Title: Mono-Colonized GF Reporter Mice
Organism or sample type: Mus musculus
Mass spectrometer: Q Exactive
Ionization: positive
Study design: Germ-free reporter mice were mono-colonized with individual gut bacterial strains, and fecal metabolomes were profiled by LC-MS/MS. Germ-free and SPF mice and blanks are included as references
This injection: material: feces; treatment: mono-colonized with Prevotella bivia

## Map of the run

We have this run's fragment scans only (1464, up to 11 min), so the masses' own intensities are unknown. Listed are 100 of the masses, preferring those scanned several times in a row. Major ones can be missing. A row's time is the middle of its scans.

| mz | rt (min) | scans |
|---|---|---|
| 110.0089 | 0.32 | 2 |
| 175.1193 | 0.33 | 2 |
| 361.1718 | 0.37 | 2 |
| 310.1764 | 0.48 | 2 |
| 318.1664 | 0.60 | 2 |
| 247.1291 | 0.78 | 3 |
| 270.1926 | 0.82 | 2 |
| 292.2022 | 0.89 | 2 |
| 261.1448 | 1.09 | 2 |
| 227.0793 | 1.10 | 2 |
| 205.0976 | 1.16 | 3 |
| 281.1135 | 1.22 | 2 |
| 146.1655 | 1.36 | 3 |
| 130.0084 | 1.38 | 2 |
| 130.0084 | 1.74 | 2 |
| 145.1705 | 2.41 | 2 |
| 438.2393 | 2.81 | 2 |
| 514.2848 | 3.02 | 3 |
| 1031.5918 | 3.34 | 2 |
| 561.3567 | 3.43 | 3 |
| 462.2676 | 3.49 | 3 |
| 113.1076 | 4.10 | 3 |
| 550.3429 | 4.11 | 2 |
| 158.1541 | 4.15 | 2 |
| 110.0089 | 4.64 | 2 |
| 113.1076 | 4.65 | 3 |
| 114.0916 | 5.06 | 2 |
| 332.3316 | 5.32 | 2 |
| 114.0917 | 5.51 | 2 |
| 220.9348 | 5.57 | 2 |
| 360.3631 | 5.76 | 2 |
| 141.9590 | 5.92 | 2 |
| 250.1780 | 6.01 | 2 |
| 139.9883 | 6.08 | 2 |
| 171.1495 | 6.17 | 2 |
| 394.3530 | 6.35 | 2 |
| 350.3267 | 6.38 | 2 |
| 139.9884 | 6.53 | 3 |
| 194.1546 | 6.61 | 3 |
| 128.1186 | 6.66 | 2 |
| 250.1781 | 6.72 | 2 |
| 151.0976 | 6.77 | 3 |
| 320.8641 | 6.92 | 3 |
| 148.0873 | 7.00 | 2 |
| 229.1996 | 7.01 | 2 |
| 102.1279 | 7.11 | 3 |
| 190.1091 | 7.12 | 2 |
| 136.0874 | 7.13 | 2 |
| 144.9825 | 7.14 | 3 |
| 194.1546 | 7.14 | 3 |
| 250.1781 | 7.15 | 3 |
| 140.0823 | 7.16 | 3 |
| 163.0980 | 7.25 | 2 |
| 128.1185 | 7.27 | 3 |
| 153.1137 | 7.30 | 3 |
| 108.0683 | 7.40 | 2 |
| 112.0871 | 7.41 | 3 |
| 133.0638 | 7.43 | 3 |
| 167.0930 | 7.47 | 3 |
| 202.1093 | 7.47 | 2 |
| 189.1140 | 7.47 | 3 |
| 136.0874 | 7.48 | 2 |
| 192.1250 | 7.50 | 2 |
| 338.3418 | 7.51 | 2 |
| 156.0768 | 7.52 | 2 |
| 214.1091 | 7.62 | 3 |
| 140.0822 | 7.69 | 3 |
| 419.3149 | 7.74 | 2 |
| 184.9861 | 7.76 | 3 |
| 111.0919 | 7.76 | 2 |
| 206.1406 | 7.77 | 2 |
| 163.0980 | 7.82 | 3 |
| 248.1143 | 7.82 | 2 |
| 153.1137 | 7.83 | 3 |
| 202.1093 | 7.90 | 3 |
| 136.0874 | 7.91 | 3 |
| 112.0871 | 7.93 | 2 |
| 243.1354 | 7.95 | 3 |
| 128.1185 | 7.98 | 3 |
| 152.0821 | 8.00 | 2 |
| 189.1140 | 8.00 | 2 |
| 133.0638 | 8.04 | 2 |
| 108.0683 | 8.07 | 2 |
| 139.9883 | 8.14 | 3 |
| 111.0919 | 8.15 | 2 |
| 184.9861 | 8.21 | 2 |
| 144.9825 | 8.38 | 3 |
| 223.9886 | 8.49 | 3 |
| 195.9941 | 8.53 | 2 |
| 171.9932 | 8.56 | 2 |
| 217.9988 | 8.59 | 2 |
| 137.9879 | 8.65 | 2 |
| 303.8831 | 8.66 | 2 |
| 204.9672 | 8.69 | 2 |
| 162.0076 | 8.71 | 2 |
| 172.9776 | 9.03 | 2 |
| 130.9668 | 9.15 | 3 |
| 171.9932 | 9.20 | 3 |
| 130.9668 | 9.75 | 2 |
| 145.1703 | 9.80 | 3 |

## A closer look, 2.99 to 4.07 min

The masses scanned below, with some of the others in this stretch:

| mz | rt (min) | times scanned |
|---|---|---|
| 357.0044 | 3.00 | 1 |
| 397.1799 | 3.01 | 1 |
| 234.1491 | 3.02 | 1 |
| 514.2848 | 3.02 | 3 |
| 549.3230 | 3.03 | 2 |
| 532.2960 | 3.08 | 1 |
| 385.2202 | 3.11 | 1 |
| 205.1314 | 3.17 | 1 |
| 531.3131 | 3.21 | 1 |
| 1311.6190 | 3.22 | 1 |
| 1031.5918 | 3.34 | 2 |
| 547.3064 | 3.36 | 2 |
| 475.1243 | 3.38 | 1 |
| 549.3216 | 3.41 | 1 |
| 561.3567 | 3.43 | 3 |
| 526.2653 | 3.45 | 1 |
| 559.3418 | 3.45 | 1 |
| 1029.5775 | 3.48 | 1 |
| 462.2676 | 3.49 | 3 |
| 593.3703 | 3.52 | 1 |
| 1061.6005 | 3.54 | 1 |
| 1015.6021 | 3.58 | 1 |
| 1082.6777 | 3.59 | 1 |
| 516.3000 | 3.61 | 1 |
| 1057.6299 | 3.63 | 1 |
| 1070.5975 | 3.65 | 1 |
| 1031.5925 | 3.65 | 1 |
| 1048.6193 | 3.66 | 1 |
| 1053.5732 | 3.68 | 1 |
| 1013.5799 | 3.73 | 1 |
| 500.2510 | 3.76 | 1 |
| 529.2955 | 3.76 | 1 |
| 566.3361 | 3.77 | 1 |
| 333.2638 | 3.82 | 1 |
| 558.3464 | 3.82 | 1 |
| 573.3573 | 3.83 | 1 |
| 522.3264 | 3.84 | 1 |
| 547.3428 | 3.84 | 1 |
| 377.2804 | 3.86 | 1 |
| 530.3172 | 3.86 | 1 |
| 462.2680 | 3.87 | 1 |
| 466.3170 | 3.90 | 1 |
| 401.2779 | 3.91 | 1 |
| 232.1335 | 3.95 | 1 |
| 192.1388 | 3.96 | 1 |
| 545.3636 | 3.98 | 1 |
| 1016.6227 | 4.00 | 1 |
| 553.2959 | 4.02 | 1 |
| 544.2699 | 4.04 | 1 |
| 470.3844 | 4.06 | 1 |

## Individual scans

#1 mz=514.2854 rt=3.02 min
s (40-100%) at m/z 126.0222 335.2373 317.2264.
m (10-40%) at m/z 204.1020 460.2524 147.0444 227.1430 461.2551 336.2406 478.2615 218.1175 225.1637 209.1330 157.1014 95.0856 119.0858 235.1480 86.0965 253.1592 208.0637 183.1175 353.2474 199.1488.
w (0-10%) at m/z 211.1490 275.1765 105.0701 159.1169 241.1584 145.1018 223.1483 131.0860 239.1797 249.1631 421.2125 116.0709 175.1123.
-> Ion C26H44NO7S+, likely [M+H]+ of C26H43NO7S; structure open.
Chance of each structure for C26H43NO7S [M+H]+: 7-oxo-taurodeoxycholate, CC(CCC(=O)NCCS(=O)(=O)O)C1CCC2C3C(=O)CC4CC(O)CCC4(C)C3CC(O)C12C: 30%; other: 70%
Peak formulas, by exact mass: 478.2615: C26H40NO5S+; 460.2524: C26H38NO4S+; 353.2474: C24H33O2+; 335.2373: C24H31O+; 317.2264: C24H29+; 253.1592: C18H21O+; 241.1584: C17H21O+; 239.1797: C18H23+; 235.1480: C18H19+; 227.1430: C16H19O+; 225.1637: C17H21+; 223.1483: C17H19+; 218.1175: C13H16NO2+; 211.1490: C16H19+; 209.1330: C16H17+; 208.0637: C7H14NO4S+; 204.1020: C12H14NO2+; 199.1488: C15H19+; 183.1175: C14H15+; 175.1123: C12H15O+; 159.1169: C12H15+; 157.1014: C12H13+; 147.0444: C9H7O2+; 145.1018: C11H13+; 131.0860: C10H11+; 126.0222: C2H8NO3S+; 119.0858: C9H11+; 116.0709: C5H10NO2+; 105.0701: C8H9+; 95.0856: C7H11+; 86.0965: C5H12N+

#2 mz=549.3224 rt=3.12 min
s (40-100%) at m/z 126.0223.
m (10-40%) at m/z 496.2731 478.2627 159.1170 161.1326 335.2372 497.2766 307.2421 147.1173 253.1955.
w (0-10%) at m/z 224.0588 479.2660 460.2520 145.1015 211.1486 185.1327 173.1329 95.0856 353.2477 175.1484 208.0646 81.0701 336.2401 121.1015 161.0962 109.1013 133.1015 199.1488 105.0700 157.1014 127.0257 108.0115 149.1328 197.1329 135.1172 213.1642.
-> Ion C26H49N2O8S+, likely [M+NH4]+ of C26H45NO8S; structure open.
Chance of each structure for C26H45NO8S [M+NH4]+: CC(CC(O)C(=O)NCCS(=O)(=O)O)C1CC(O)C2C3C(O)CC4CC(O)CCC4(C)C3CCC12C: 15%; CC(CC(O)C(=O)NCCS(=O)(=O)O)C1CCC2C3C(O)C(O)C4CC(O)CCC4(C)C3CCC12C (in silico): 8%; other: 77%
Peak formulas, by exact mass: 496.2731: C26H42NO6S+; 478.2627: C26H40NO5S+; 460.2520: C26H38NO4S+; 253.1955: C19H25+; 224.0588: C7H14NO5S+; 211.1486: C16H19+; 208.0646: C7H14NO4S+; 199.1488: C15H19+; 185.1327: C14H17+; 175.1484: C13H19+; 173.1329: C13H17+; 161.1326: C12H17+; 161.0962: C11H13O+; 159.1170: C12H15+; 157.1014: C12H13+; 147.1173: C11H15+; 145.1015: C11H13+; 133.1015: C10H13+; 126.0223: C2H8NO3S+; 121.1015: C9H13+; 109.1013: C8H13+; 105.0700: C8H9+; 95.0856: C7H11+; 81.0701: C6H9+

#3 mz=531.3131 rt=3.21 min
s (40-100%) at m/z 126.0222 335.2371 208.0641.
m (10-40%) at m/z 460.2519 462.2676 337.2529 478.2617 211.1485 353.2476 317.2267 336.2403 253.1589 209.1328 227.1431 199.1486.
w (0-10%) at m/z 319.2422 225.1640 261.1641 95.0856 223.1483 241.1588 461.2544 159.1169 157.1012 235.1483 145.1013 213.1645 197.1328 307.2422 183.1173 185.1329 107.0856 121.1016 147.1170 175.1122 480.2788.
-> Best ion formula, uncertain: C26H47N2O7S+.
Chance of each structure for C26H43NO7S [M+NH4]+: CC(CCC(=O)NCCS(=O)(=O)O)C1CCC2C3C(=O)C(O)C4CC(O)CCC4(C)C3CCC12C (in silico): 14%; other: 86%
Peak formulas, by exact mass: 478.2617: C26H40NO5S+; 460.2519: C26H38NO4S+; 241.1588: C17H21O+; 227.1431: C16H19O+; 225.1640: C17H21+; 213.1645: C16H21+; 211.1485: C16H19+; 208.0641: C7H14NO4S+; 199.1486: C15H19+; 197.1328: C15H17+; 185.1329: C14H17+; 183.1173: C14H15+; 175.1122: C12H15O+; 159.1169: C12H15+; 157.1012: C12H13+; 147.1170: C11H15+; 145.1013: C11H13+; 126.0222: C2H8NO3S+; 121.1016: C9H13+; 107.0856: C8H11+; 95.0856: C7H11+

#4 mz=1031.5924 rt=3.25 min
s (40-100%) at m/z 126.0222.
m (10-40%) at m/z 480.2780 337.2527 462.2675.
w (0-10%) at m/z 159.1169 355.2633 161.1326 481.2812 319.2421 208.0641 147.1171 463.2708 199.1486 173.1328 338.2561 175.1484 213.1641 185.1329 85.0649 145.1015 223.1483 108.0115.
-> Ion formula C52H91N2O14S2+; adduct and structure open.
Peak formulas, by exact mass: 462.2675: C26H40NO4S+; 355.2633: C24H35O2+; 208.0641: C7H14NO4S+; 161.1326: C12H17+; 159.1169: C12H15+; 147.1171: C11H15+; 126.0222: C2H8NO3S+

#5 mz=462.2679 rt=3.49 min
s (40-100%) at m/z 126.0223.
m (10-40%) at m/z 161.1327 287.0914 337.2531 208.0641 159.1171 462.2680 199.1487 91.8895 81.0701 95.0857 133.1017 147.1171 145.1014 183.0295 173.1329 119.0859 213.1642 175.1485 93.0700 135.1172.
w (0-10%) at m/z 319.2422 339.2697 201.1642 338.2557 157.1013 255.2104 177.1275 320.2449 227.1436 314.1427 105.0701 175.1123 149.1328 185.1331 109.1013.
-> Ion formula C26H40NO4S+; adduct and structure open. Possibly formed in the source.
Peak formulas, by exact mass: 462.2680: precursor; 339.2697: C24H35O+; 337.2531: C24H33O+; 319.2422: C24H31+; 314.1427: C15H24NO4S+; 255.2104: C19H27+; 227.1436: C16H19O+; 213.1642: C16H21+; 208.0641: C7H14NO4S+; 201.1642: C15H21+; 199.1487: C15H19+; 185.1331: C14H17+; 177.1275: C12H17O+; 175.1485: C13H19+; 175.1123: C12H15O+; 173.1329: C13H17+; 161.1327: C12H17+; 159.1171: C12H15+; 157.1013: C12H13+; 149.1328: C11H17+; 147.1171: C11H15+; 145.1014: C11H13+; 135.1172: C10H15+; 133.1017: C10H13+; 126.0223: C2H8NO3S+; 119.0859: C9H11+; 109.1013: C8H13+; 105.0701: C8H9+; 95.0857: C7H11+; 93.0700: C7H9+; 81.0701: C6H9+

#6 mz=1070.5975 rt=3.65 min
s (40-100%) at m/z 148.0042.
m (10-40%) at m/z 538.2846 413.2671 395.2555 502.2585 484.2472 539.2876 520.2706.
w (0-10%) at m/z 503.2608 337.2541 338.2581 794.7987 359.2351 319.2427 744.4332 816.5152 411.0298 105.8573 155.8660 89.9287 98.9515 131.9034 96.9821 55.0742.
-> Best ion formula, uncertain: C52H93N3NaO14S2+. Another ion of the same compound would help confirm this.
Peak formulas, by exact mass: 338.2581: C20H33N3Na+; 98.9515: CNaO2S+

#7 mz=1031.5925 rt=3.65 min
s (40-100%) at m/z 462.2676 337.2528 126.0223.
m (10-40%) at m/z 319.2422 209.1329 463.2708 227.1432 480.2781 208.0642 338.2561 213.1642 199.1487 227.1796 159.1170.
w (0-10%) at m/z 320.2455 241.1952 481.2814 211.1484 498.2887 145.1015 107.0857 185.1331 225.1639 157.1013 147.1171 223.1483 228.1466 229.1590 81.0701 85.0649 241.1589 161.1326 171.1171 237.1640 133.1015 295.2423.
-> Ion formula C52H91N2O14S2+; adduct and structure open.
Peak formulas, by exact mass: 480.2781: C26H42NO5S+; 462.2676: C26H40NO4S+; 241.1952: C18H25+; 227.1796: C17H23+; 227.1432: C16H19O+; 225.1639: C17H21+; 213.1642: C16H21+; 211.1484: C16H19+; 208.0642: C7H14NO4S+; 199.1487: C15H19+; 185.1331: C14H17+; 159.1170: C12H15+; 157.1013: C12H13+; 147.1171: C11H15+; 145.1015: C11H13+; 126.0223: C2H8NO3S+; 107.0857: C8H11+

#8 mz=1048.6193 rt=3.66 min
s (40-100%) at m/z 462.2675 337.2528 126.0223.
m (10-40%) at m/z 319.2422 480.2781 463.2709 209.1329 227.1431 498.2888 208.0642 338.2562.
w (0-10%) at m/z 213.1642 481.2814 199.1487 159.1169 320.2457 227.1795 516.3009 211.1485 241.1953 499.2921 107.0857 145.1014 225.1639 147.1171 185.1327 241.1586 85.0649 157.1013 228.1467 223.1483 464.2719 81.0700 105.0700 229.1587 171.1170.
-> Likely Taurocholic acid, CC(CCC(=O)NCCS(=O)(=O)O)C1CCC2C3C(O)CC4CC(O)CCC4(C)C3CC(O)C12C or a close isomer (C26H45NO7S, [2M+NH4]+). Class: Steroids and steroid derivatives. Another ion of the same compound would help confirm this.
Peak formulas, by exact mass: 498.2888: C26H44NO6S+; 241.1953: C18H25+; 227.1795: C17H23+; 227.1431: C16H19O+; 213.1642: C16H21+; 211.1485: C16H19+; 208.0642: C7H14NO4S+; 199.1487: C15H19+; 159.1169: C12H15+; 126.0223: C2H8NO3S+

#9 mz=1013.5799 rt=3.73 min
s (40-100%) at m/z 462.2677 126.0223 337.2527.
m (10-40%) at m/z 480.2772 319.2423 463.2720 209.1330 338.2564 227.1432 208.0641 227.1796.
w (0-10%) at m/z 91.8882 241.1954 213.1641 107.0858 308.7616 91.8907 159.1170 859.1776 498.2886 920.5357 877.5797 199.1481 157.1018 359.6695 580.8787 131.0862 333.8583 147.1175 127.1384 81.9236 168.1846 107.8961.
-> Best ion formula, uncertain: C52H89N2O13S2+. Another ion of the same compound would help confirm this.
Peak formulas, by exact mass: 462.2677: C26H40NO4S+; 241.1954: C18H25+; 227.1796: C17H23+; 227.1432: C16H19O+; 213.1641: C16H21+; 208.0641: C7H14NO4S+; 199.1481: C15H19+; 159.1170: C12H15+; 157.1018: C12H13+; 147.1175: C11H15+; 131.0862: C10H11+; 126.0223: C2H8NO3S+; 107.0858: C8H11+

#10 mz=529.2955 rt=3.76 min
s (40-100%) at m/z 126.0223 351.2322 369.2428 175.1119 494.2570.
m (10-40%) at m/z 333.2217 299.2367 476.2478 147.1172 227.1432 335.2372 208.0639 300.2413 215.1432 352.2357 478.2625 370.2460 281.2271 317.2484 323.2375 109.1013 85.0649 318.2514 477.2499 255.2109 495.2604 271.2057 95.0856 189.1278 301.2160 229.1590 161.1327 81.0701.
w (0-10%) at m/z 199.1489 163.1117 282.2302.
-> Best ion formula, uncertain: C26H45N2O7S+.
Peak formulas, by exact mass: 494.2570: C26H40NO6S+; 476.2478: C26H38NO5S+; 317.2484: C21H33O2+; 301.2160: C20H29O2+; 299.2367: C21H31O+; 281.2271: C21H29+; 271.2057: C19H27O+; 255.2109: C19H27+; 229.1590: C16H21O+; 227.1432: C16H19O+; 215.1432: C15H19O+; 208.0639: C7H14NO4S+; 199.1489: C15H19+; 189.1278: C13H17O+; 175.1119: C12H15O+; 163.1117: C11H15O+; 161.1327: C12H17+; 147.1172: C11H15+; 126.0223: C2H8NO3S+; 109.1013: C8H13+; 95.0856: C7H11+; 85.0649: C5H9O+; 81.0701: C6H9+

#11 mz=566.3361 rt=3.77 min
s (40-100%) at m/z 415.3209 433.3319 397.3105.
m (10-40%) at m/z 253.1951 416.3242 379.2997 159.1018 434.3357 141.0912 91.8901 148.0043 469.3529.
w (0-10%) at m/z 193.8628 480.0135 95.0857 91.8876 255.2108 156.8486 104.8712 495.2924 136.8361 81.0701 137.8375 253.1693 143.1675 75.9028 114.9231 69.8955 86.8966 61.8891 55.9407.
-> Best ion formula, uncertain: C27H52NO9S+. This scan alone may not settle the call.

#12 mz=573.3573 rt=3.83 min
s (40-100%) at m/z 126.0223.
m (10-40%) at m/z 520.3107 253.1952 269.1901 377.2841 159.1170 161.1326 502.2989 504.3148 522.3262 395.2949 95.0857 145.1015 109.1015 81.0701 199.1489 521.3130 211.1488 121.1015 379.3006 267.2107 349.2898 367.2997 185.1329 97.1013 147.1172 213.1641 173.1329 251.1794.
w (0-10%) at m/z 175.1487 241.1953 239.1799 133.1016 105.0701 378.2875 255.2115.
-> Ion C29H53N2O7S+, likely [M+NH4]+ of C29H49NO7S; structure open.
Peak formulas, by exact mass: 520.3107: C29H46NO5S+; 502.2989: C29H44NO4S+; 367.2997: C26H39O+; 269.1901: C19H25O+; 267.2107: C20H27+; 255.2115: C19H27+; 253.1952: C19H25+; 241.1953: C18H25+; 239.1799: C18H23+; 213.1641: C16H21+; 211.1488: C16H19+; 199.1489: C15H19+; 185.1329: C14H17+; 175.1487: C13H19+; 173.1329: C13H17+; 161.1326: C12H17+; 159.1170: C12H15+; 147.1172: C11H15+; 145.1015: C11H13+; 133.1016: C10H13+; 126.0223: C2H8NO3S+; 121.1015: C9H13+; 109.1015: C8H13+; 105.0701: C8H9+; 97.1013: C7H13+; 95.0857: C7H11+; 81.0701: C6H9+

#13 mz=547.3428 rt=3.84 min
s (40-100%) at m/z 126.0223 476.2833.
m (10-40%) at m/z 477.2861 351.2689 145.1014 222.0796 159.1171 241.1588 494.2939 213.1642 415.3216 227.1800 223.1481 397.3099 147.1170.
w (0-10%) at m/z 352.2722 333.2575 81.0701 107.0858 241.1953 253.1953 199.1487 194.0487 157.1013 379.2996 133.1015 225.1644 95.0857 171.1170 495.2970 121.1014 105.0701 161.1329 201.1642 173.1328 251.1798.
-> Ion C27H51N2O7S+, likely [M+NH4]+ of C27H47NO7S; structure open. Class: Steroids and steroid derivatives.
Chance of each structure for C27H47NO7S [M+NH4]+: CC(CCCC(=O)NCCS(=O)(=O)O)C1CCC2C3C(O)CC4CC(O)CCC4(C)C3CC(O)C12C (in silico): 12%; other: 88%
Peak formulas, by exact mass: 494.2939: C27H44NO5S+; 476.2833: C27H42NO4S+; 379.2996: C19H43N2O3S+; 253.1953: C19H25+; 241.1953: C18H25+; 241.1588: C17H21O+; 227.1800: C17H23+; 225.1644: C17H21+; 222.0796: C8H16NO4S+; 213.1642: C16H21+; 201.1642: C15H21+; 199.1487: C15H19+; 194.0487: C6H12NO4S+; 173.1328: C13H17+; 171.1170: C13H15+; 161.1329: C12H17+; 159.1171: C12H15+; 157.1013: C12H13+; 147.1170: C11H15+; 145.1014: C11H13+; 133.1015: C10H13+; 126.0223: C2H8NO3S+; 121.1014: C9H13+; 107.0858: C8H11+; 105.0701: C8H9+; 95.0857: C7H11+; 81.0701: C6H9+

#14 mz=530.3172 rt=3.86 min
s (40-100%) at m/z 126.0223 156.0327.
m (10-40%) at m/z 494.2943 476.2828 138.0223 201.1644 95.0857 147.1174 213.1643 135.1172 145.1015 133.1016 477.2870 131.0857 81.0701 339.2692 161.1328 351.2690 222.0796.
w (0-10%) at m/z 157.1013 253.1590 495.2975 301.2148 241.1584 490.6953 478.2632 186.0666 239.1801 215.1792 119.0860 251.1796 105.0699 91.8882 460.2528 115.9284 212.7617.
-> Comes out with scan 13, and together they fit one molecule, C27H47NO7S, as [M+NH4]+ there and [M+H]+ here. So this ion is probably C27H48NO7S+.
Peak formulas, by exact mass: 494.2943: C27H44NO5S+; 478.2632: C26H40NO5S+; 476.2828: C27H42NO4S+; 460.2528: C26H38NO4S+; 351.2690: C25H35O+; 339.2692: C24H35O+; 253.1590: C18H21O+; 251.1796: C19H23+; 241.1584: C17H21O+; 239.1801: C18H23+; 222.0796: C8H16NO4S+; 215.1792: C16H23+; 213.1643: C16H21+; 201.1644: C15H21+; 161.1328: C12H17+; 157.1013: C12H13+; 156.0327: C3H10NO4S+; 147.1174: C11H15+; 145.1015: C11H13+; 138.0223: C3H8NO3S+; 135.1172: C10H15+; 133.1016: C10H13+; 131.0857: C10H11+; 126.0223: C2H8NO3S+; 119.0860: C9H11+; 105.0699: C8H9+; 95.0857: C7H11+; 81.0701: C6H9+

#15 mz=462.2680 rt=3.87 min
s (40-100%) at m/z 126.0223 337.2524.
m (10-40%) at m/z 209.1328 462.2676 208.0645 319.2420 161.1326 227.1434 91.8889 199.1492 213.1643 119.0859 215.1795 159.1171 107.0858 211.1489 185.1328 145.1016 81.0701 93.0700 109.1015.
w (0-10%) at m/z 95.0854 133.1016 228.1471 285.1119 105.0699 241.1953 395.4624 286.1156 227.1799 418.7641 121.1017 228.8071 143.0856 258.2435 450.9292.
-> Best ion formula, uncertain: C26H40NO4S+.
Peak formulas, by exact mass: 462.2676: precursor; 337.2524: C24H33O+; 319.2420: C24H31+; 285.1119: C17H17O4+; 258.2435: C15H32NO2+; 241.1953: C18H25+; 227.1799: C17H23+; 227.1434: C16H19O+; 215.1795: C16H23+; 213.1643: C16H21+; 211.1489: C16H19+; 209.1328: C16H17+; 208.0645: C7H14NO4S+; 199.1492: C15H19+; 185.1328: C14H17+; 161.1326: C12H17+; 159.1171: C12H15+; 145.1016: C11H13+; 143.0856: C11H11+; 133.1016: C10H13+; 126.0223: C2H8NO3S+; 121.1017: C9H13+; 119.0859: C9H11+; 109.1015: C8H13+; 107.0858: C8H11+; 105.0699: C8H9+; 95.0854: C7H11+; 93.0700: C7H9+; 81.0701: C6H9+

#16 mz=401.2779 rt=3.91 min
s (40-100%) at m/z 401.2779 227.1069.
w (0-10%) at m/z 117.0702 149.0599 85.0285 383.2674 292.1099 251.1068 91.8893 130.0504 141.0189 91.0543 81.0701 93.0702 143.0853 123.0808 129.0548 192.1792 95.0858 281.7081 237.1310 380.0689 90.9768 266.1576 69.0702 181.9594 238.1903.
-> Best ion formula, uncertain: C22H38N2NaO3+. Another ion of the same compound would help confirm this.

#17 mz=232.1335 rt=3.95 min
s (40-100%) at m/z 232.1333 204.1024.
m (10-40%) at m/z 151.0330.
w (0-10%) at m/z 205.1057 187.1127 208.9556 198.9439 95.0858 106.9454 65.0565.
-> Ion C14H18NO2+, likely [M+H]+ of C14H17NO2; structure open. This scan alone may not settle the call.
Peak formulas, by exact mass: 232.1333: precursor; 204.1024: C12H14NO2+; 187.1127: C13H15O+; 95.0858: C7H11+

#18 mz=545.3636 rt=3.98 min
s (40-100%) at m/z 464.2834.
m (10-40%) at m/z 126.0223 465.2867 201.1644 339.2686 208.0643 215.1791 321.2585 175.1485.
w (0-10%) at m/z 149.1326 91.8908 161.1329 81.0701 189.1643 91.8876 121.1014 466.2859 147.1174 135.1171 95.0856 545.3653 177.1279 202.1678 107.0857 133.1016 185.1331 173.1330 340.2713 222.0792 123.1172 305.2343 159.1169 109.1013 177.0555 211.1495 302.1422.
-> Best ion formula, uncertain: C28H53N2O6S+.
Chance of each structure for C28H49NO6S [M+NH4]+: CCOC1CCC2(C)C(C1)CC(O)C1C2CCC2(C)C(C(C)CCC(=O)NCCS(=O)(=O)O)CCC12: 10%; COC1CCC2(C)C(C1)CC(OC)C1C2CCC2(C)C(C(C)CCC(=O)NCCS(=O)(=O)O)CCC12: 9%; CCOC1CC2CC(O)CCC2(C)C2CCC3(C)C(C(C)CCC(=O)NCCS(=O)(=O)O)CCC3C12: 4%; other: 77%
Peak formulas, by exact mass: 545.3653: precursor; 464.2834: C26H42NO4S+; 321.2585: C16H37N2O2S+; 215.1791: C16H23+; 208.0643: C7H14NO4S+; 201.1644: C15H21+; 189.1643: C14H21+; 177.1279: C12H17O+; 175.1485: C13H19+; 161.1329: C12H17+; 149.1326: C11H17+; 147.1174: C11H15+; 135.1171: C10H15+; 133.1016: C10H13+; 126.0223: C2H8NO3S+; 121.1014: C9H13+; 107.0857: C8H11+; 95.0856: C7H11+; 81.0701: C6H9+

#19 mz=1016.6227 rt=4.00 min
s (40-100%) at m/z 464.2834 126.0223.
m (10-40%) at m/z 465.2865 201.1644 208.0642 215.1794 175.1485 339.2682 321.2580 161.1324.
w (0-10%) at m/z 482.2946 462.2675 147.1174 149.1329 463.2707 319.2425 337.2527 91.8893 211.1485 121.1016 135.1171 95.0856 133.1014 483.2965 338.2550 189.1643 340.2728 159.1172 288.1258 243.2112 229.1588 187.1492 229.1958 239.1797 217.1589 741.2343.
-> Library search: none. No confident formula. Small ions: 161.1324 C12H17+, 149.1329 C11H17+, 147.1174 C11H15+, 121.1016 C9H13+.

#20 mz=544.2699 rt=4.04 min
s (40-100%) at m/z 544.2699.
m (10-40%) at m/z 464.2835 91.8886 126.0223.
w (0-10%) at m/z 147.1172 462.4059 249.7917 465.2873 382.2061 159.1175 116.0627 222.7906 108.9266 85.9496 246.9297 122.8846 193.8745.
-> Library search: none. No confident formula. Small ions: 159.1175 C12H15+, 147.1172 C11H15+.

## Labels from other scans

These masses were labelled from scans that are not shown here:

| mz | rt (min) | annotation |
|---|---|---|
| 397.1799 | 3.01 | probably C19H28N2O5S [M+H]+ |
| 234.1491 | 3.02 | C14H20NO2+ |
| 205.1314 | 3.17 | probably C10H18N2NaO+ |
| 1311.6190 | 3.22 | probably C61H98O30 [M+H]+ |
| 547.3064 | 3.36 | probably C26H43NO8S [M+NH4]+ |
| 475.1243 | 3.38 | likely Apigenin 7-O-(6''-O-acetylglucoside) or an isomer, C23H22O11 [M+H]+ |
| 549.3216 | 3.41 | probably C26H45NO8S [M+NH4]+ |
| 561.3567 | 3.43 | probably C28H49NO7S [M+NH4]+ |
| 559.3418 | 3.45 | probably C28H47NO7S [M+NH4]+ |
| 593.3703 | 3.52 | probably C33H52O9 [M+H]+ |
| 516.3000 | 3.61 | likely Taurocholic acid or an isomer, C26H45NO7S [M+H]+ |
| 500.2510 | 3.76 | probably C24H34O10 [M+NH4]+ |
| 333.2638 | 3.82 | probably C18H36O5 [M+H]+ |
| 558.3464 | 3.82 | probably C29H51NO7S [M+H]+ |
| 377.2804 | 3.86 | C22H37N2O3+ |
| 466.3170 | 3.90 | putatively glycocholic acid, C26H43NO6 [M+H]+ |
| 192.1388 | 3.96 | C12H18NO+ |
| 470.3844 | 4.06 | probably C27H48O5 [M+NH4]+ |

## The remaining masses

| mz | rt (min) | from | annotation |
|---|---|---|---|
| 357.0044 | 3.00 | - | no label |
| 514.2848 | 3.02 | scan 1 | probably C26H43NO7S [M+H]+ |
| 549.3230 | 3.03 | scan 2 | probably C26H45NO8S [M+NH4]+ |
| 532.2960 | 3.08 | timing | probably [M+H]+ of the molecule that gives 549.3230 (C26H45NO8S) |
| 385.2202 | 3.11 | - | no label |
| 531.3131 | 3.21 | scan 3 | tentatively C26H47N2O7S+ |
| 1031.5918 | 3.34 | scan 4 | C52H91N2O14S2+ |
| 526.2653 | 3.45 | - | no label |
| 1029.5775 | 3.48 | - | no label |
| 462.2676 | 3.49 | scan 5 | probably C26H40NO4S+ |
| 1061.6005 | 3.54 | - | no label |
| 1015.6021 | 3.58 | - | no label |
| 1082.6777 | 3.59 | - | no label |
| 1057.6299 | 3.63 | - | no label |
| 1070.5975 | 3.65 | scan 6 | tentatively C52H93N3NaO14S2+ |
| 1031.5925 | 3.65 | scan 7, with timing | probably [2M+H]+ of the molecule that gives 516.3000 (likely Taurocholic acid or an isomer) |
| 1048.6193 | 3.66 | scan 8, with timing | probably [2M+NH4]+ of the molecule that gives 516.3000 (likely Taurocholic acid or an isomer) |
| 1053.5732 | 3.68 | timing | probably [2M+Na]+ of the molecule that gives 516.3000 (likely Taurocholic acid or an isomer) |
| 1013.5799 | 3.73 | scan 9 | tentatively C52H89N2O13S2+ |
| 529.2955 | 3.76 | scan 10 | tentatively C26H45N2O7S+ |
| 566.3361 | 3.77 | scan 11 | tentatively C27H52NO9S+ |
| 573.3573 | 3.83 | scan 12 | probably C29H49NO7S [M+NH4]+ |
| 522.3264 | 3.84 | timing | probably [M+H-2H2O]+ of the molecule that gives 558.3464 (C29H51NO7S) |
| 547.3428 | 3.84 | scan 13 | probably C27H47NO7S [M+NH4]+ |
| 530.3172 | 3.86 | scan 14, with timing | probably [M+H]+ of the molecule that gives 547.3428 (C27H47NO7S) |
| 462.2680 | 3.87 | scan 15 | tentatively C26H40NO4S+ |
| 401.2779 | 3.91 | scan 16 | tentatively C22H38N2NaO3+ |
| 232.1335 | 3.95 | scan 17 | probably C14H17NO2 [M+H]+ |
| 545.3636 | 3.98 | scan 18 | tentatively C28H53N2O6S+ |
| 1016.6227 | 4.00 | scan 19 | no label |
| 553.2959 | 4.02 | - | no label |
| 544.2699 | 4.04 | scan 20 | no label |

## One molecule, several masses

- At 3.03 min, 2 masses probably come from one molecule, C26H45NO8S: 549.3230 [M+NH4]+ and 532.2960 [M+H]+.
- At 3.61 min, 4 masses probably come from one molecule, likely Taurocholic acid or an isomer (C26H45NO7S): 516.3000 [M+H]+, 1031.5925 [2M+H]+, 1053.5732 [2M+Na]+ and 1048.6193 [2M+NH4]+.
- At 3.82 min, 2 masses probably come from one molecule, C29H51NO7S: 558.3464 [M+H]+ and 522.3264 [M+H-2H2O]+.
- At 3.84 min, 2 masses probably come from one molecule, C27H47NO7S: 547.3428 [M+NH4]+ and 530.3172 [M+H]+.